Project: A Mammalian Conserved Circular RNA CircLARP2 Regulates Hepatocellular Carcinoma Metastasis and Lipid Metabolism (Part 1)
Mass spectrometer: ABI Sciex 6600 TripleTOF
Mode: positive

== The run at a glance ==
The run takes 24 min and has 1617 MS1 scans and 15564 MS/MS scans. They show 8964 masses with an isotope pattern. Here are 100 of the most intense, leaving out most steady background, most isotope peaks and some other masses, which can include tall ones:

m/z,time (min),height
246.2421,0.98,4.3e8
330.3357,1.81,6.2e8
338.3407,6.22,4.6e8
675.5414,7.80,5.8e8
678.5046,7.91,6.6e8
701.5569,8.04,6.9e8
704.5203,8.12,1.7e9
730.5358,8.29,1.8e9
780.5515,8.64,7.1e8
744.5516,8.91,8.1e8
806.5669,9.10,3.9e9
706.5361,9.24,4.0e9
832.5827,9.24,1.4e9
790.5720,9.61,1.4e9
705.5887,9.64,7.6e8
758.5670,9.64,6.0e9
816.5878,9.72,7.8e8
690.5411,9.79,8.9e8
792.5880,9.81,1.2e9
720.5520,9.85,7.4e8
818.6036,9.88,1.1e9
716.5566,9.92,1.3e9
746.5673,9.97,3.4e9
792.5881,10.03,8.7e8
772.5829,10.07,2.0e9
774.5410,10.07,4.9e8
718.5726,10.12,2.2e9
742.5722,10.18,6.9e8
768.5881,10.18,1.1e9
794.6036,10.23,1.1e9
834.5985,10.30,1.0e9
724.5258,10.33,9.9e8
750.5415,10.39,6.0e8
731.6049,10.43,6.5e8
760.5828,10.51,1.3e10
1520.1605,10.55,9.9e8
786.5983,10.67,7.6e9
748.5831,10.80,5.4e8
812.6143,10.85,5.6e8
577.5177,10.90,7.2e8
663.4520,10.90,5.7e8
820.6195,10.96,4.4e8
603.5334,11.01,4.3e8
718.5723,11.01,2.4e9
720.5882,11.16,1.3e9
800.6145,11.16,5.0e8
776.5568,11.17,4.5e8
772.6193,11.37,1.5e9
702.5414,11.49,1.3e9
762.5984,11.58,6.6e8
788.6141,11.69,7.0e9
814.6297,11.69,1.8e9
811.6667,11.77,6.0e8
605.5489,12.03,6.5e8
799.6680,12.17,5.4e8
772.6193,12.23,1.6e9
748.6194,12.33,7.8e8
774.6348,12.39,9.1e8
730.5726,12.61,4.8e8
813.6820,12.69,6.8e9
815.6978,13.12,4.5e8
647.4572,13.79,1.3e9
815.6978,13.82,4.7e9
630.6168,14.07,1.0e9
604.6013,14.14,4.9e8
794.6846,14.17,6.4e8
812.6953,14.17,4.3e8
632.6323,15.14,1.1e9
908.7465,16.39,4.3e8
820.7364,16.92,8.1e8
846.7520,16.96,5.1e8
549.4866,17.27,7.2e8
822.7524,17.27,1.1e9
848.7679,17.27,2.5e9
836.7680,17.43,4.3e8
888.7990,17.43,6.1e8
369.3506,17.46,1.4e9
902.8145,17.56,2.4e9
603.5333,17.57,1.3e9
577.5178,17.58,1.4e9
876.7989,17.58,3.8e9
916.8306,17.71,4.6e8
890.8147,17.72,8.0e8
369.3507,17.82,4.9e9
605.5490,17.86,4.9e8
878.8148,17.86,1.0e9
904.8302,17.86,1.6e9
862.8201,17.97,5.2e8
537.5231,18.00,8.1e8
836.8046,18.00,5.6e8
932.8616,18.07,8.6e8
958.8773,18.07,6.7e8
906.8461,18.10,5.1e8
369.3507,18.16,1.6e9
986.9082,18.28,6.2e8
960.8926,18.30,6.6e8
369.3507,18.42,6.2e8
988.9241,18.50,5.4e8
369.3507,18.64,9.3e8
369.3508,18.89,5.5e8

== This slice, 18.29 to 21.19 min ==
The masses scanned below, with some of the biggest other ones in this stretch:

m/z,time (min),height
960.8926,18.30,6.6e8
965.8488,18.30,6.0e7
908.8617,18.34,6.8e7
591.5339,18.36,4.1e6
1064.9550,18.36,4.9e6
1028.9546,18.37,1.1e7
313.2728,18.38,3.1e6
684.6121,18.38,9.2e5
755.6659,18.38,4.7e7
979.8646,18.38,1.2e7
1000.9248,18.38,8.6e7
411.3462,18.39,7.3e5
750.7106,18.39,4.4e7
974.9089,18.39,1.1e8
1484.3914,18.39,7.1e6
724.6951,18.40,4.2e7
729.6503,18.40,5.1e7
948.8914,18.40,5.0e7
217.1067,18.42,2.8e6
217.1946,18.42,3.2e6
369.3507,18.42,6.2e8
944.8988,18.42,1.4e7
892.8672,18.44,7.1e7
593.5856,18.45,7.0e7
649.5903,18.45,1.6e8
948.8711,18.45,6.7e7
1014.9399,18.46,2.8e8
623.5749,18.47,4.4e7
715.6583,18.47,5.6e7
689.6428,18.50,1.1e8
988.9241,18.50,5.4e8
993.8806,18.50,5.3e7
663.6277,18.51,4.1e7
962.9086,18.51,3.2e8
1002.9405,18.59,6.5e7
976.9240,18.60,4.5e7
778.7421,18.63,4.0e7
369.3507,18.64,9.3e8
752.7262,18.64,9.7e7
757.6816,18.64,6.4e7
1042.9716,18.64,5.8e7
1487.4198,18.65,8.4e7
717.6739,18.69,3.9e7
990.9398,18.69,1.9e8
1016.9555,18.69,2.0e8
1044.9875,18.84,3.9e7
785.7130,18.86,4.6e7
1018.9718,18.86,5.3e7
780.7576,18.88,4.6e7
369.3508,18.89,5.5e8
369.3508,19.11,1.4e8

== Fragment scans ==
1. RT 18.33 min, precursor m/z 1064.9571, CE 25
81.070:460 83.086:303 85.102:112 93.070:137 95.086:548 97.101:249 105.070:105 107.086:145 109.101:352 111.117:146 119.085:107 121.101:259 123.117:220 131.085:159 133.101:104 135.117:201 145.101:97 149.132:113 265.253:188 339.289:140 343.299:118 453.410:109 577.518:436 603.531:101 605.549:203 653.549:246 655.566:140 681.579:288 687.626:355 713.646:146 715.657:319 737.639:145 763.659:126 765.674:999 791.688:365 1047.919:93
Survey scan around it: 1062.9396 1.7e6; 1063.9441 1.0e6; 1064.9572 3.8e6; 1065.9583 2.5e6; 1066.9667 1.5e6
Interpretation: Ion C69H126NO6+, likely [M+NH4]+ of C69H122O6; structure open. Confidence 0.90. Class: Glycerolipids.
Peaks: 81.070: C6H9+; 83.086: C6H11+; 85.102: C6H13+; 93.070: C7H9+; 95.086: C7H11+; 97.101: C7H13+; 105.070: C8H9+; 107.086: C8H11+; 109.101: C8H13+; 111.117: C8H15+; 119.085: C9H11+; 121.101: C9H13+; 123.117: C9H15+; 131.085: C10H11+; 133.101: C10H13+; 135.117: C10H15+; 145.101: C11H13+; 149.132: C11H17+; 265.253: C18H33O+; 339.289: C21H39O3+; 343.299: C24H39O+; 453.410: C32H53O+; 605.549: C39H73O4+; 653.549: C43H73O4+; 655.566: C43H75O4+; 713.646: C47H85O4+; 763.659: C51H87O4+; 765.674: C51H89O4+

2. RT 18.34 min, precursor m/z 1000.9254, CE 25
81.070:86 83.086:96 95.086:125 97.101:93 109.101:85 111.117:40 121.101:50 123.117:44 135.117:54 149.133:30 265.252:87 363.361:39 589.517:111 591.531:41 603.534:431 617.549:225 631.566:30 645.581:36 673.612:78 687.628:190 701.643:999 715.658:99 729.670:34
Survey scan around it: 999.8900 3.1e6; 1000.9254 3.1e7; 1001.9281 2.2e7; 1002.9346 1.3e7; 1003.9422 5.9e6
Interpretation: Lipid: TG 61:3 (C64H118O6, [M+NH4]+). Only the total of carbons and double bonds is known.
Peaks: 81.070: C6H9+; 83.086: C6H11+; 95.086: C7H11+; 97.101: C7H13+; 109.101: C8H13+; 111.117: C8H15+; 121.101: C9H13+; 123.117: C9H15+; 135.117: C10H15+; 265.252: C18H33O+; 603.534: C39H71O4+; 617.549: C40H73O4+; 673.612: C44H81O4+; 687.628: C45H83O4+; 701.643: C46H85O4+

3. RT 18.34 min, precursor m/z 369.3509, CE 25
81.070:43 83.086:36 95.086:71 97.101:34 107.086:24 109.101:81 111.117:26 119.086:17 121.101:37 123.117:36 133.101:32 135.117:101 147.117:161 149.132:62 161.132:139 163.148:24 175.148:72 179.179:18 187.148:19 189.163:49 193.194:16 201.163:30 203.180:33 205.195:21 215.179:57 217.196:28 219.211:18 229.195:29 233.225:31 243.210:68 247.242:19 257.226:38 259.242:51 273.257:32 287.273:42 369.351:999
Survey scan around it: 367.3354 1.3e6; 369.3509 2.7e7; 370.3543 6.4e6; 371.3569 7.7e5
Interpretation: The ion is C27H45+. Confidence 1.00. Class: Steroids and steroid derivatives. May be an in-source fragment.
Peaks: 81.070: C6H9+; 83.086: C6H11+; 95.086: C7H11+; 97.101: C7H13+; 107.086: C8H11+; 109.101: C8H13+; 111.117: C8H15+; 119.086: C9H11+; 121.101: C9H13+; 123.117: C9H15+; 133.101: C10H13+; 135.117: C10H15+; 147.117: C11H15+; 149.132: C11H17+; 161.132: C12H17+; 163.148: C12H19+; 175.148: C13H19+; 179.179: C13H23+; 187.148: C14H19+; 189.163: C14H21+; 193.194: C14H25+; 201.163: C15H21+; 203.180: C15H23+; 205.195: C15H25+; 215.179: C16H23+; 217.196: C16H25+; 219.211: C16H27+; 229.195: C17H25+; 243.210: C18H27+; 247.242: C18H31+; 257.226: C19H29+; 259.242: C19H31+; 273.257: C20H33+; 287.273: C21H35+; 369.351: precursor

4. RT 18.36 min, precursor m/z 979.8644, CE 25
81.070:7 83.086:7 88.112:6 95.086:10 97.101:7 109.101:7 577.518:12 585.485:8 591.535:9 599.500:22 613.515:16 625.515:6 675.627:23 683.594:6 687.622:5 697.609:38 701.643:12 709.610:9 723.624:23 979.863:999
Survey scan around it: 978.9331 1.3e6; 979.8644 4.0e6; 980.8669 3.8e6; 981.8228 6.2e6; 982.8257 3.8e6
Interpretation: Ion C62H116NaO6+, likely [M+Na]+ of C62H116O6; structure open. Confidence 0.97. Class: Glycerolipids.
Peaks: 81.070: C6H9+; 83.086: C6H11+; 95.086: C7H11+; 97.101: C7H13+; 109.101: C8H13+; 577.518: C35H70NaO4+; 585.485: C36H66NaO4+; 591.535: C38H71O4+; 599.500: C37H68NaO4+; 613.515: C38H70NaO4+; 625.515: C39H70NaO4+; 683.594: C43H80NaO4+; 697.609: C44H82NaO4+; 709.610: C45H82NaO4+; 979.863: precursor

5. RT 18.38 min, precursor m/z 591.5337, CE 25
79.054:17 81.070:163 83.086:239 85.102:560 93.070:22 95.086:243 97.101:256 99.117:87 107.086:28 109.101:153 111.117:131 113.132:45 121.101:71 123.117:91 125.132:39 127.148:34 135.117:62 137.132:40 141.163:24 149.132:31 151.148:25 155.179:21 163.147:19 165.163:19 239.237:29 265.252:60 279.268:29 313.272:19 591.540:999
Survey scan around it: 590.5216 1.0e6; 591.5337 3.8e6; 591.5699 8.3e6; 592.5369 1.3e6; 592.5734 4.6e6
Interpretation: Candidate ion formulas, none certain: C38H71O4+, score 0.92. If C38H71O4+: fragments: 279.268 C19H35O+, 265.252 C18H33O+, 239.237 C16H31O+, 151.148 C11H19+, 149.132 C11H17+, 141.163 C10H21+, 137.132 C10H17+, 135.117 C10H15+, 127.148 C9H19+, 125.132 C9H17+, 123.117 C9H15+, 121.101 C9H13+, 113.132 C8H17+, 111.117 C8H15+, 109.101 C8H13+, 107.086 C8H11+, 99.117 C7H15+, 97.101 C7H13+, 95.086 C7H11+, 85.102 C6H13+, 83.086 C6H11+, 81.070 C6H9+. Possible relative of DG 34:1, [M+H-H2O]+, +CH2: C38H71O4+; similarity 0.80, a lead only. The spectrum may be mixed.

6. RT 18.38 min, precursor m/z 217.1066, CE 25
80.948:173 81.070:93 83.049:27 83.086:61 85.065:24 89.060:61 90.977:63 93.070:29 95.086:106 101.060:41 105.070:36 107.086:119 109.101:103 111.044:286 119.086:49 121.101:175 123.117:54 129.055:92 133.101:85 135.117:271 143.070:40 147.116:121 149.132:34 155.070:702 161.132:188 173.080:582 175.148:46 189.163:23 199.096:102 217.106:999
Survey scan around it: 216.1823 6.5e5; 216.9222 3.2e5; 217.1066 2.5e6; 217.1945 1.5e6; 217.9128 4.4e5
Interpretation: Tentative composition C10H17O5+. Confidence 0.80.
Peaks: 81.070: C6H9+; 83.086: C6H11+; 89.060: C4H9O2+; 93.070: C7H9+; 95.086: C7H11+; 101.060: C5H9O2+; 105.070: C8H9+; 107.086: C8H11+; 109.101: C8H13+; 111.044: C6H7O2+; 119.086: C9H11+; 121.101: C9H13+; 129.055: C6H9O3+; 143.070: C7H11O3+; 155.070: C8H11O3+; 173.080: C8H13O4+; 199.096: C10H15O4+; 217.106: precursor

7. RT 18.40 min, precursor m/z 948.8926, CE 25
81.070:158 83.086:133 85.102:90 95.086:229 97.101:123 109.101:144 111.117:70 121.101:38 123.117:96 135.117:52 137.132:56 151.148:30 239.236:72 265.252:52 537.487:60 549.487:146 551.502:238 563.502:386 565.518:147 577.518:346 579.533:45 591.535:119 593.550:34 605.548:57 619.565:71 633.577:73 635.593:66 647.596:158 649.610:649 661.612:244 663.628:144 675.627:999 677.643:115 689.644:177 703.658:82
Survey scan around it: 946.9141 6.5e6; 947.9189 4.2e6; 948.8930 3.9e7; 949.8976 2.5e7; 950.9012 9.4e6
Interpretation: Level 3: TG 57:1 | C60H114O6 | [M+NH4]+.
Peaks: 81.070: C6H9+; 83.086: C6H11+; 85.102: C6H13+; 95.086: C7H11+; 97.101: C7H13+; 109.101: C8H13+; 111.117: C8H15+; 123.117: C9H15+; 135.117: C10H15+; 137.132: C10H17+; 239.236: C16H31O+; 265.252: C18H33O+; 537.487: C34H65O4+; 549.487: C35H65O4+; 551.502: C35H67O4+; 563.502: C36H67O4+; 577.518: C37H69O4+; 579.533: C37H71O4+; 591.535: C38H71O4+; 619.565: C40H75O4+; 647.596: C42H79O4+; 661.612: C43H81O4+; 663.628: C43H83O4+; 675.627: C44H83O4+; 677.643: C44H85O4+; 689.644: C45H85O4+; 703.658: C46H87O4+

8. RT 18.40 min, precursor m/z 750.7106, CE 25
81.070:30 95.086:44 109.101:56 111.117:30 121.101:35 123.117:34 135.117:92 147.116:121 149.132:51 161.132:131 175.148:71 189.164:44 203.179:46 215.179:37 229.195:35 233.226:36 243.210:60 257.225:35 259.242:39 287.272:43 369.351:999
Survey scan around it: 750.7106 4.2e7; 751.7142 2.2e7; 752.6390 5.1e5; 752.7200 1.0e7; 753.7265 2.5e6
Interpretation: Lipid: CE 24:2 (C51H88O2, [M+NH4]+). The chain is known only by its carbons and double bonds.
Peaks: 95.086: C7H11+; 109.101: C8H13+; 135.117: C10H15+; 147.116: C11H15+; 149.132: C11H17+; 161.132: C12H17+; 175.148: C13H19+; 189.164: C14H21+; 203.179: C15H23+; 369.351: C27H45+

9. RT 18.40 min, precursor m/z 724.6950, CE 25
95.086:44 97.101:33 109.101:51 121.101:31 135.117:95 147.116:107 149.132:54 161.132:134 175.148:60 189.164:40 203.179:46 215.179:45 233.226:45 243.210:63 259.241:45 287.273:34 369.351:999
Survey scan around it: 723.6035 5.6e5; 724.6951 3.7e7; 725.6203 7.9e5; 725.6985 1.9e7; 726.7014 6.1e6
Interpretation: Level 3: CE 22:1 | C49H86O2 | [M+NH4]+. The chain is known only by its carbons and double bonds.
Peaks: 95.086: C7H11+; 109.101: C8H13+; 135.117: C10H15+; 147.116: C11H15+; 149.132: C11H17+; 161.132: C12H17+; 175.148: C13H19+; 189.164: C14H21+; 203.179: C15H23+; 215.179: C16H23+; 233.226: C17H29+; 243.210: C18H27+; 369.351: C27H45+

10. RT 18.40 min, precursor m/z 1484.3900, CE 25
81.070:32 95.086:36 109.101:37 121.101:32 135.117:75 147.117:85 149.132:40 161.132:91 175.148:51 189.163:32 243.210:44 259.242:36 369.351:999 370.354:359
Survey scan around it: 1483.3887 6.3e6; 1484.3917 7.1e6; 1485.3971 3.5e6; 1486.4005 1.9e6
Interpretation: Low-mass fragments fit 161.132 C12H17+, 147.117 C11H15+, 135.117 C10H15+.

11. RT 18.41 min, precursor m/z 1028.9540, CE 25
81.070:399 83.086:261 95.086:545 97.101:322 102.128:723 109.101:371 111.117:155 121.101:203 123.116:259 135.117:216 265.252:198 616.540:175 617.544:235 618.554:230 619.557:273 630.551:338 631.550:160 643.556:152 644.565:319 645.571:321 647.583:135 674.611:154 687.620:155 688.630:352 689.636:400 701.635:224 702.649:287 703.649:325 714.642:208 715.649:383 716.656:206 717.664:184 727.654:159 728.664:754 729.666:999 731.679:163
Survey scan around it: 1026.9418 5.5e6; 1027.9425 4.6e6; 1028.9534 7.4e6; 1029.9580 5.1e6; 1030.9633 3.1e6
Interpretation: Tentative composition C66H126NO6+. Confidence 0.80.
Peaks: 81.070: C6H9+; 83.086: C6H11+; 95.086: C7H11+; 97.101: C7H13+; 109.101: C8H13+; 111.117: C8H15+; 121.101: C9H13+; 123.116: C9H15+; 135.117: C10H15+; 265.252: C18H33O+; 643.556: C41H73NO4+•; 645.571: C41H75NO4+•; 647.583: C41H77NO4+•; 674.611: C43H80NO4+; 703.649: C45H85NO4+•; 714.642: C46H84NO4+; 715.649: C46H85NO4+•; 716.656: C46H86NO4+; 717.664: C46H87NO4+•; 731.679: C47H89NO4+•

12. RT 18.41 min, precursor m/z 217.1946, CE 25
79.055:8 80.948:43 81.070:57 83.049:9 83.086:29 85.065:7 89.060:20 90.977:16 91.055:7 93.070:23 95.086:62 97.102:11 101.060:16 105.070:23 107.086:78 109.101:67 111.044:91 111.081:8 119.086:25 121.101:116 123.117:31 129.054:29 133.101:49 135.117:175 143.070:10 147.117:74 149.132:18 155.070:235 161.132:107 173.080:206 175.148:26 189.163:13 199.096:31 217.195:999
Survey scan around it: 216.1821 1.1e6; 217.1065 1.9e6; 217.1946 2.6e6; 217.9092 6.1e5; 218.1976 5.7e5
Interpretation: The ion is C16H25+. Confidence 0.92.
Peaks: 81.070: C6H9+; 83.086: C6H11+; 93.070: C7H9+; 95.086: C7H11+; 97.102: C7H13+; 105.070: C8H9+; 107.086: C8H11+; 109.101: C8H13+; 119.086: C9H11+; 121.101: C9H13+; 123.117: C9H15+; 133.101: C10H13+; 135.117: C10H15+; 147.117: C11H15+; 149.132: C11H17+; 161.132: C12H17+; 175.148: C13H19+; 189.163: C14H21+; 217.195: precursor

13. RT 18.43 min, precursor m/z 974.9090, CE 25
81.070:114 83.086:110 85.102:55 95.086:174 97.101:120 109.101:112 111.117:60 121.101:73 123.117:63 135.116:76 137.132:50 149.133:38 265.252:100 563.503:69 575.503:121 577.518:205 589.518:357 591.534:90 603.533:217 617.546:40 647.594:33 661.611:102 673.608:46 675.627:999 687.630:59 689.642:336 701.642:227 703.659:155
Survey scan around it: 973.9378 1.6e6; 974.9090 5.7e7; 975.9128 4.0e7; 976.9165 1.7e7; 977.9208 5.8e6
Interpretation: Appears at about the same time as scan 4, and the two masses fit one molecule, C62H116O6, as [M+Na]+ there and [M+NH4]+ here. triacylglycerol; TG 59:2; C62H116O6; [M+NH4]+.
Peaks: 81.070: C6H9+; 83.086: C6H11+; 85.102: C6H13+; 95.086: C7H11+; 97.101: C7H13+; 109.101: C8H13+; 111.117: C8H15+; 121.101: C9H13+; 123.117: C9H15+; 135.116: C10H15+; 137.132: C10H17+; 265.252: C18H33O+; 563.503: C36H67O4+; 575.503: C37H67O4+; 577.518: C37H69O4+; 589.518: C38H69O4+; 591.534: C38H71O4+; 603.533: C39H71O4+; 675.627: C44H83O4+; 687.630: C45H83O4+; 703.659: C46H87O4+

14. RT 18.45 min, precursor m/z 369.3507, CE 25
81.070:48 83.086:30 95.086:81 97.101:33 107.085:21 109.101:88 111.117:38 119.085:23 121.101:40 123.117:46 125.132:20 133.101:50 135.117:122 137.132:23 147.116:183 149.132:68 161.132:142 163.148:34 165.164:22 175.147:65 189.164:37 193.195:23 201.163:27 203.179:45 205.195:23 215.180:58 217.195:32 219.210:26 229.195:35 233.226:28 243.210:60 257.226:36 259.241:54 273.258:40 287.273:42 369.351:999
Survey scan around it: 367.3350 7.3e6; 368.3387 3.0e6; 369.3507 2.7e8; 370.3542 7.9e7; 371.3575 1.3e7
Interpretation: The ion is C27H45+. Confidence 1.00. Class: Steroids and steroid derivatives. May be an in-source fragment.
Peaks: 81.070: C6H9+; 83.086: C6H11+; 95.086: C7H11+; 97.101: C7H13+; 107.085: C8H11+; 109.101: C8H13+; 111.117: C8H15+; 119.085: C9H11+; 121.101: C9H13+; 123.117: C9H15+; 125.132: C9H17+; 133.101: C10H13+; 135.117: C10H15+; 137.132: C10H17+; 147.116: C11H15+; 149.132: C11H17+; 161.132: C12H17+; 163.148: C12H19+; 165.164: C12H21+; 175.147: C13H19+; 189.164: C14H21+; 193.195: C14H25+; 203.179: C15H23+; 205.195: C15H25+; 215.180: C16H23+; 217.195: C16H25+; 219.210: C16H27+; 229.195: C17H25+; 233.226: C17H29+; 243.210: C18H27+; 257.226: C19H29+; 259.241: C19H31+; 273.258: C20H33+; 369.351: precursor

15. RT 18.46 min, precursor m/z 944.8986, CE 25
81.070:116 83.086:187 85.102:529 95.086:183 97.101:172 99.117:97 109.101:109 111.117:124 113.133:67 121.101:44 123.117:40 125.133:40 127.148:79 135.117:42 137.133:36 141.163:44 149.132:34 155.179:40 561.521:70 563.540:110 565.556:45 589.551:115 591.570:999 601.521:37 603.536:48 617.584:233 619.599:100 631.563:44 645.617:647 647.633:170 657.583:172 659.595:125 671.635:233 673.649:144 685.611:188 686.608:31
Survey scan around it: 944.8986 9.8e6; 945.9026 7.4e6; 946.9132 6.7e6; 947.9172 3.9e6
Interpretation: Tentative composition C61H118NO5+.
Peaks: 81.070: C6H9+; 83.086: C6H11+; 85.102: C6H13+; 95.086: C7H11+; 97.101: C7H13+; 99.117: C7H15+; 109.101: C8H13+; 111.117: C8H15+; 113.133: C8H17+; 121.101: C9H13+; 123.117: C9H15+; 125.133: C9H17+; 127.148: C9H19+; 135.117: C10H15+; 155.179: C11H23+; 563.540: C37H71O3+; 565.556: C37H73O3+; 591.570: C39H75O3+; 603.536: C39H71O4+; 645.617: C43H81O3+; 647.633: C43H83O3+; 671.635: C45H83O3+; 673.649: C45H85O3+

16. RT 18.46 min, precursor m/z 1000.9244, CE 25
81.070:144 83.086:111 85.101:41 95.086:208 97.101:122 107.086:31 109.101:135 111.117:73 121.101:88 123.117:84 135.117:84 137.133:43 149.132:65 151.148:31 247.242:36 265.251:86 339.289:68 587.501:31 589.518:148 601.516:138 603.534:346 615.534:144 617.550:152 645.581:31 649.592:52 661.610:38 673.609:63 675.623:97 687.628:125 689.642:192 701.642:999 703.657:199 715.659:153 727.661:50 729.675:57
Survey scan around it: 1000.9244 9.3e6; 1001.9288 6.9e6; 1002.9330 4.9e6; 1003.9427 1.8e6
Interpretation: [M+NH4]+ of TG 61:3, C64H118O6 (rule-based lipid annotation). Sum composition; the individual chains are not resolved.
Peaks: 81.070: C6H9+; 83.086: C6H11+; 85.101: C6H13+; 95.086: C7H11+; 97.101: C7H13+; 109.101: C8H13+; 111.117: C8H15+; 121.101: C9H13+; 123.117: C9H15+; 135.117: C10H15+; 137.133: C10H17+; 149.132: C11H17+; 339.289: C21H39O3+; 589.518: C38H69O4+; 603.534: C39H71O4+; 615.534: C40H71O4+; 617.550: C40H73O4+; 687.628: C45H83O4+; 715.659: C47H87O4+; 727.661: C48H87O4+; 729.675: C48H89O4+

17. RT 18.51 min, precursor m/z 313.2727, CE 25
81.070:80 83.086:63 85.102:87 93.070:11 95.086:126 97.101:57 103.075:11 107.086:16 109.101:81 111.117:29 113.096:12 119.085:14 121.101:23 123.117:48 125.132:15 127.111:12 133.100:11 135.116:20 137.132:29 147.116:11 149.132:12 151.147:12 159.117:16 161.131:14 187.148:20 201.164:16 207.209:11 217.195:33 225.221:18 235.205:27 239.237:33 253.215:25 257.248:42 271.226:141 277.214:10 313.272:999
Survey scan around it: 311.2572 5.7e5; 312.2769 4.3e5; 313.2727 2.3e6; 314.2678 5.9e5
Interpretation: The ion is C19H37O3+. Confidence 1.00.
Peaks: 81.070: C6H9+; 83.086: C6H11+; 85.102: C6H13+; 93.070: C7H9+; 95.086: C7H11+; 97.101: C7H13+; 103.075: C5H11O2+; 107.086: C8H11+; 109.101: C8H13+; 111.117: C8H15+; 113.096: C7H13O+; 119.085: C9H11+; 121.101: C9H13+; 123.117: C9H15+; 125.132: C9H17+; 127.111: C8H15O+; 133.100: C10H13+; 135.116: C10H15+; 137.132: C10H17+; 159.117: C12H15+; 217.195: C16H25+; 225.221: C15H29O+; 235.205: C16H27O+; 239.237: C16H31O+; 257.248: C16H33O2+; 313.272: precursor

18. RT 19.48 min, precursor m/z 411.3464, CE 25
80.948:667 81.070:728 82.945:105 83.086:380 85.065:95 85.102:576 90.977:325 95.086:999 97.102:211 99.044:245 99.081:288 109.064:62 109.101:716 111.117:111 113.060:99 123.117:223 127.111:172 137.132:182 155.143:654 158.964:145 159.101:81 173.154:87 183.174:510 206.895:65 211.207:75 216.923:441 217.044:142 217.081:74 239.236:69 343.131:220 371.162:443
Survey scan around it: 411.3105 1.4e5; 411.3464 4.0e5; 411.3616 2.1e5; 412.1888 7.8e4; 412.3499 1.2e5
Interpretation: Tentative composition C25H47O4+. The call may need more than this one scan. Confidence 0.74. The spectrum may be mixed.
Peaks: 81.070: C6H9+; 83.086: C6H11+; 85.065: C5H9O+; 85.102: C6H13+; 95.086: C7H11+; 97.102: C7H13+; 99.044: C5H7O2+; 99.081: C6H11O+; 109.064: C7H9O+; 109.101: C8H13+; 111.117: C8H15+; 113.060: C6H9O2+; 123.117: C9H15+; 127.111: C8H15O+; 137.132: C10H17+; 155.143: C10H19O+; 159.101: C8H15O3+; 173.154: C10H21O2+; 183.174: C12H23O+; 239.236: C16H31O+

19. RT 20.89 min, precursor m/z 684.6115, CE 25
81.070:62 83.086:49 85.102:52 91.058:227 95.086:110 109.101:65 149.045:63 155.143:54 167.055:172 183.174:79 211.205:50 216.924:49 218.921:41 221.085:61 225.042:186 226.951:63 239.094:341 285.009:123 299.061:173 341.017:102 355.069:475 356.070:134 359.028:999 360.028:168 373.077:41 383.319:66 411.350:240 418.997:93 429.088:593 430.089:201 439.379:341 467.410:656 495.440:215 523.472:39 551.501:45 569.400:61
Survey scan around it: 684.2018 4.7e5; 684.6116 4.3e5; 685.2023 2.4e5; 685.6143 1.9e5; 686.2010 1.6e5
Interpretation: Reads as siloxane background ion. Confidence 0.95. The spectrum may be mixed.

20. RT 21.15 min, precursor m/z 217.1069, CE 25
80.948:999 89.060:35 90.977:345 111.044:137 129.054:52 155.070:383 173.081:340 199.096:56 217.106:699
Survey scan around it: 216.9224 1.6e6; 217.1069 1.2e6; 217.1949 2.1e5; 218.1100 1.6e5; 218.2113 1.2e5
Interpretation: Low-mass fragments fit 155.070 C8H11O3+, 129.054 C6H9O3+, 111.044 C6H7O2+. The spectrum may be mixed.

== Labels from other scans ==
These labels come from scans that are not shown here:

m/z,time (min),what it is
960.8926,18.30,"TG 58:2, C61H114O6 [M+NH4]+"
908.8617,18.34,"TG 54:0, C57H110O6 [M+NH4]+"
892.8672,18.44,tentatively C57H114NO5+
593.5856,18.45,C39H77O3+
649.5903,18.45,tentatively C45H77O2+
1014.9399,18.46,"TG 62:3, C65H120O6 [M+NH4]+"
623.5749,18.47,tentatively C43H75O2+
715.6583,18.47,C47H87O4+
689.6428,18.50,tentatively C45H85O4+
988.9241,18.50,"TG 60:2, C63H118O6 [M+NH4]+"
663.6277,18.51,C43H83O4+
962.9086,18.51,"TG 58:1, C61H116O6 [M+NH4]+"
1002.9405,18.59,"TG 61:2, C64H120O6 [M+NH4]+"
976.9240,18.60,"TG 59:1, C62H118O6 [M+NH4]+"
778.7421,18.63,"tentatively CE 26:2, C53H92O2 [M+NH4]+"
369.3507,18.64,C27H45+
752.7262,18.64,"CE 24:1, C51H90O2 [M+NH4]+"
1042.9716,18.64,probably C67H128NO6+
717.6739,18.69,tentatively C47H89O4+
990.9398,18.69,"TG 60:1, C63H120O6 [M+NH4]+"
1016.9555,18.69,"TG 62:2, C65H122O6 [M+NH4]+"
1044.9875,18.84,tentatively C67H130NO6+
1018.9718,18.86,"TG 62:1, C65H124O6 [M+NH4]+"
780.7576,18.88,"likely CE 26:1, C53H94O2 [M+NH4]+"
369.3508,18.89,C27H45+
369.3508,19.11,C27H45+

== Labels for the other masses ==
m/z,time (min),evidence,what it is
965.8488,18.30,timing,probably [M+Na]+ of the molecule that gives 960.8926 (TG 58:2)
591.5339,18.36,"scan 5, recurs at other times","unlabelled (perhaps background, or a peak's tail)"
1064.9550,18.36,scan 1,probably C69H122O6 [M+NH4]+
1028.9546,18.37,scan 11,tentatively C66H126NO6+
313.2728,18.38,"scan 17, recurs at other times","C19H37O3+ (perhaps background, or a peak's tail)"
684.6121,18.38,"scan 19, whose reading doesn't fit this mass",unlabelled
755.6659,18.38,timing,probably [M+Na]+ of the molecule that gives 750.7106 (CE 24:2)
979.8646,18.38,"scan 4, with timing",probably [M+Na]+ of the molecule that gives 974.9089 (TG 59:2)
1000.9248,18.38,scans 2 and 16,"TG 61:3, C64H118O6 [M+NH4]+"
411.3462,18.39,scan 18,tentatively C25H47O4+ (the spectrum may be mixed)
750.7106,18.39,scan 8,"CE 24:2, C51H88O2 [M+NH4]+"
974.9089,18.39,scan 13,"TG 59:2, C62H116O6 [M+NH4]+"
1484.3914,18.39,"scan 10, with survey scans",probably an isotope peak of 1483.3887
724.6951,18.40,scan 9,"CE 22:1, C49H86O2 [M+NH4]+"
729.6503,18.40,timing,probably [M+Na]+ of the molecule that gives 724.6951 (CE 22:1)
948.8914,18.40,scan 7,"TG 57:1, C60H114O6 [M+NH4]+"
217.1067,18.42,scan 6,tentatively C10H17O5+
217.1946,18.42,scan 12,C16H25+
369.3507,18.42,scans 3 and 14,C27H45+
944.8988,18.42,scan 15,tentatively C61H118NO5+
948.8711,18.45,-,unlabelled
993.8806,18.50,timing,probably [M+Na]+ of the molecule that gives 988.9241 (TG 60:2)
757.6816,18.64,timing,probably [M+Na]+ of the molecule that gives 752.7262 (CE 24:1)
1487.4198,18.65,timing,probably [2M+NH4]+ of the molecule that gives 752.7262 (CE 24:1)
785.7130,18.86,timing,probably [M+Na]+ of the molecule that gives 780.7576 (likely CE 26:1)

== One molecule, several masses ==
- At 18.30 min, 2 masses probably come from one molecule, TG 58:2 (C61H114O6): 960.8926 [M+NH4]+ and 965.8488 [M+Na]+.
- At 18.39 min, 2 masses probably come from one molecule, TG 59:2 (C62H116O6): 974.9089 [M+NH4]+ and 979.8646 [M+Na]+.
- At 18.39 min, 2 masses probably come from one molecule, CE 24:2 (C51H88O2): 750.7106 [M+NH4]+ and 755.6659 [M+Na]+.
- At 18.40 min, 2 masses probably come from one molecule, CE 22:1 (C49H86O2): 724.6951 [M+NH4]+ and 729.6503 [M+Na]+.
- At 18.50 min, 2 masses probably come from one molecule, TG 60:2 (C63H118O6): 988.9241 [M+NH4]+ and 993.8806 [M+Na]+.
- At 18.64 min, 3 masses probably come from one molecule, CE 24:1 (C51H90O2): 752.7262 [M+NH4]+, 757.6816 [M+Na]+ and 1487.4198 [2M+NH4]+.
- At 18.88 min, 2 masses probably come from one molecule, likely CE 26:1 (C53H94O2): 780.7576 [M+NH4]+ and 785.7130 [M+Na]+.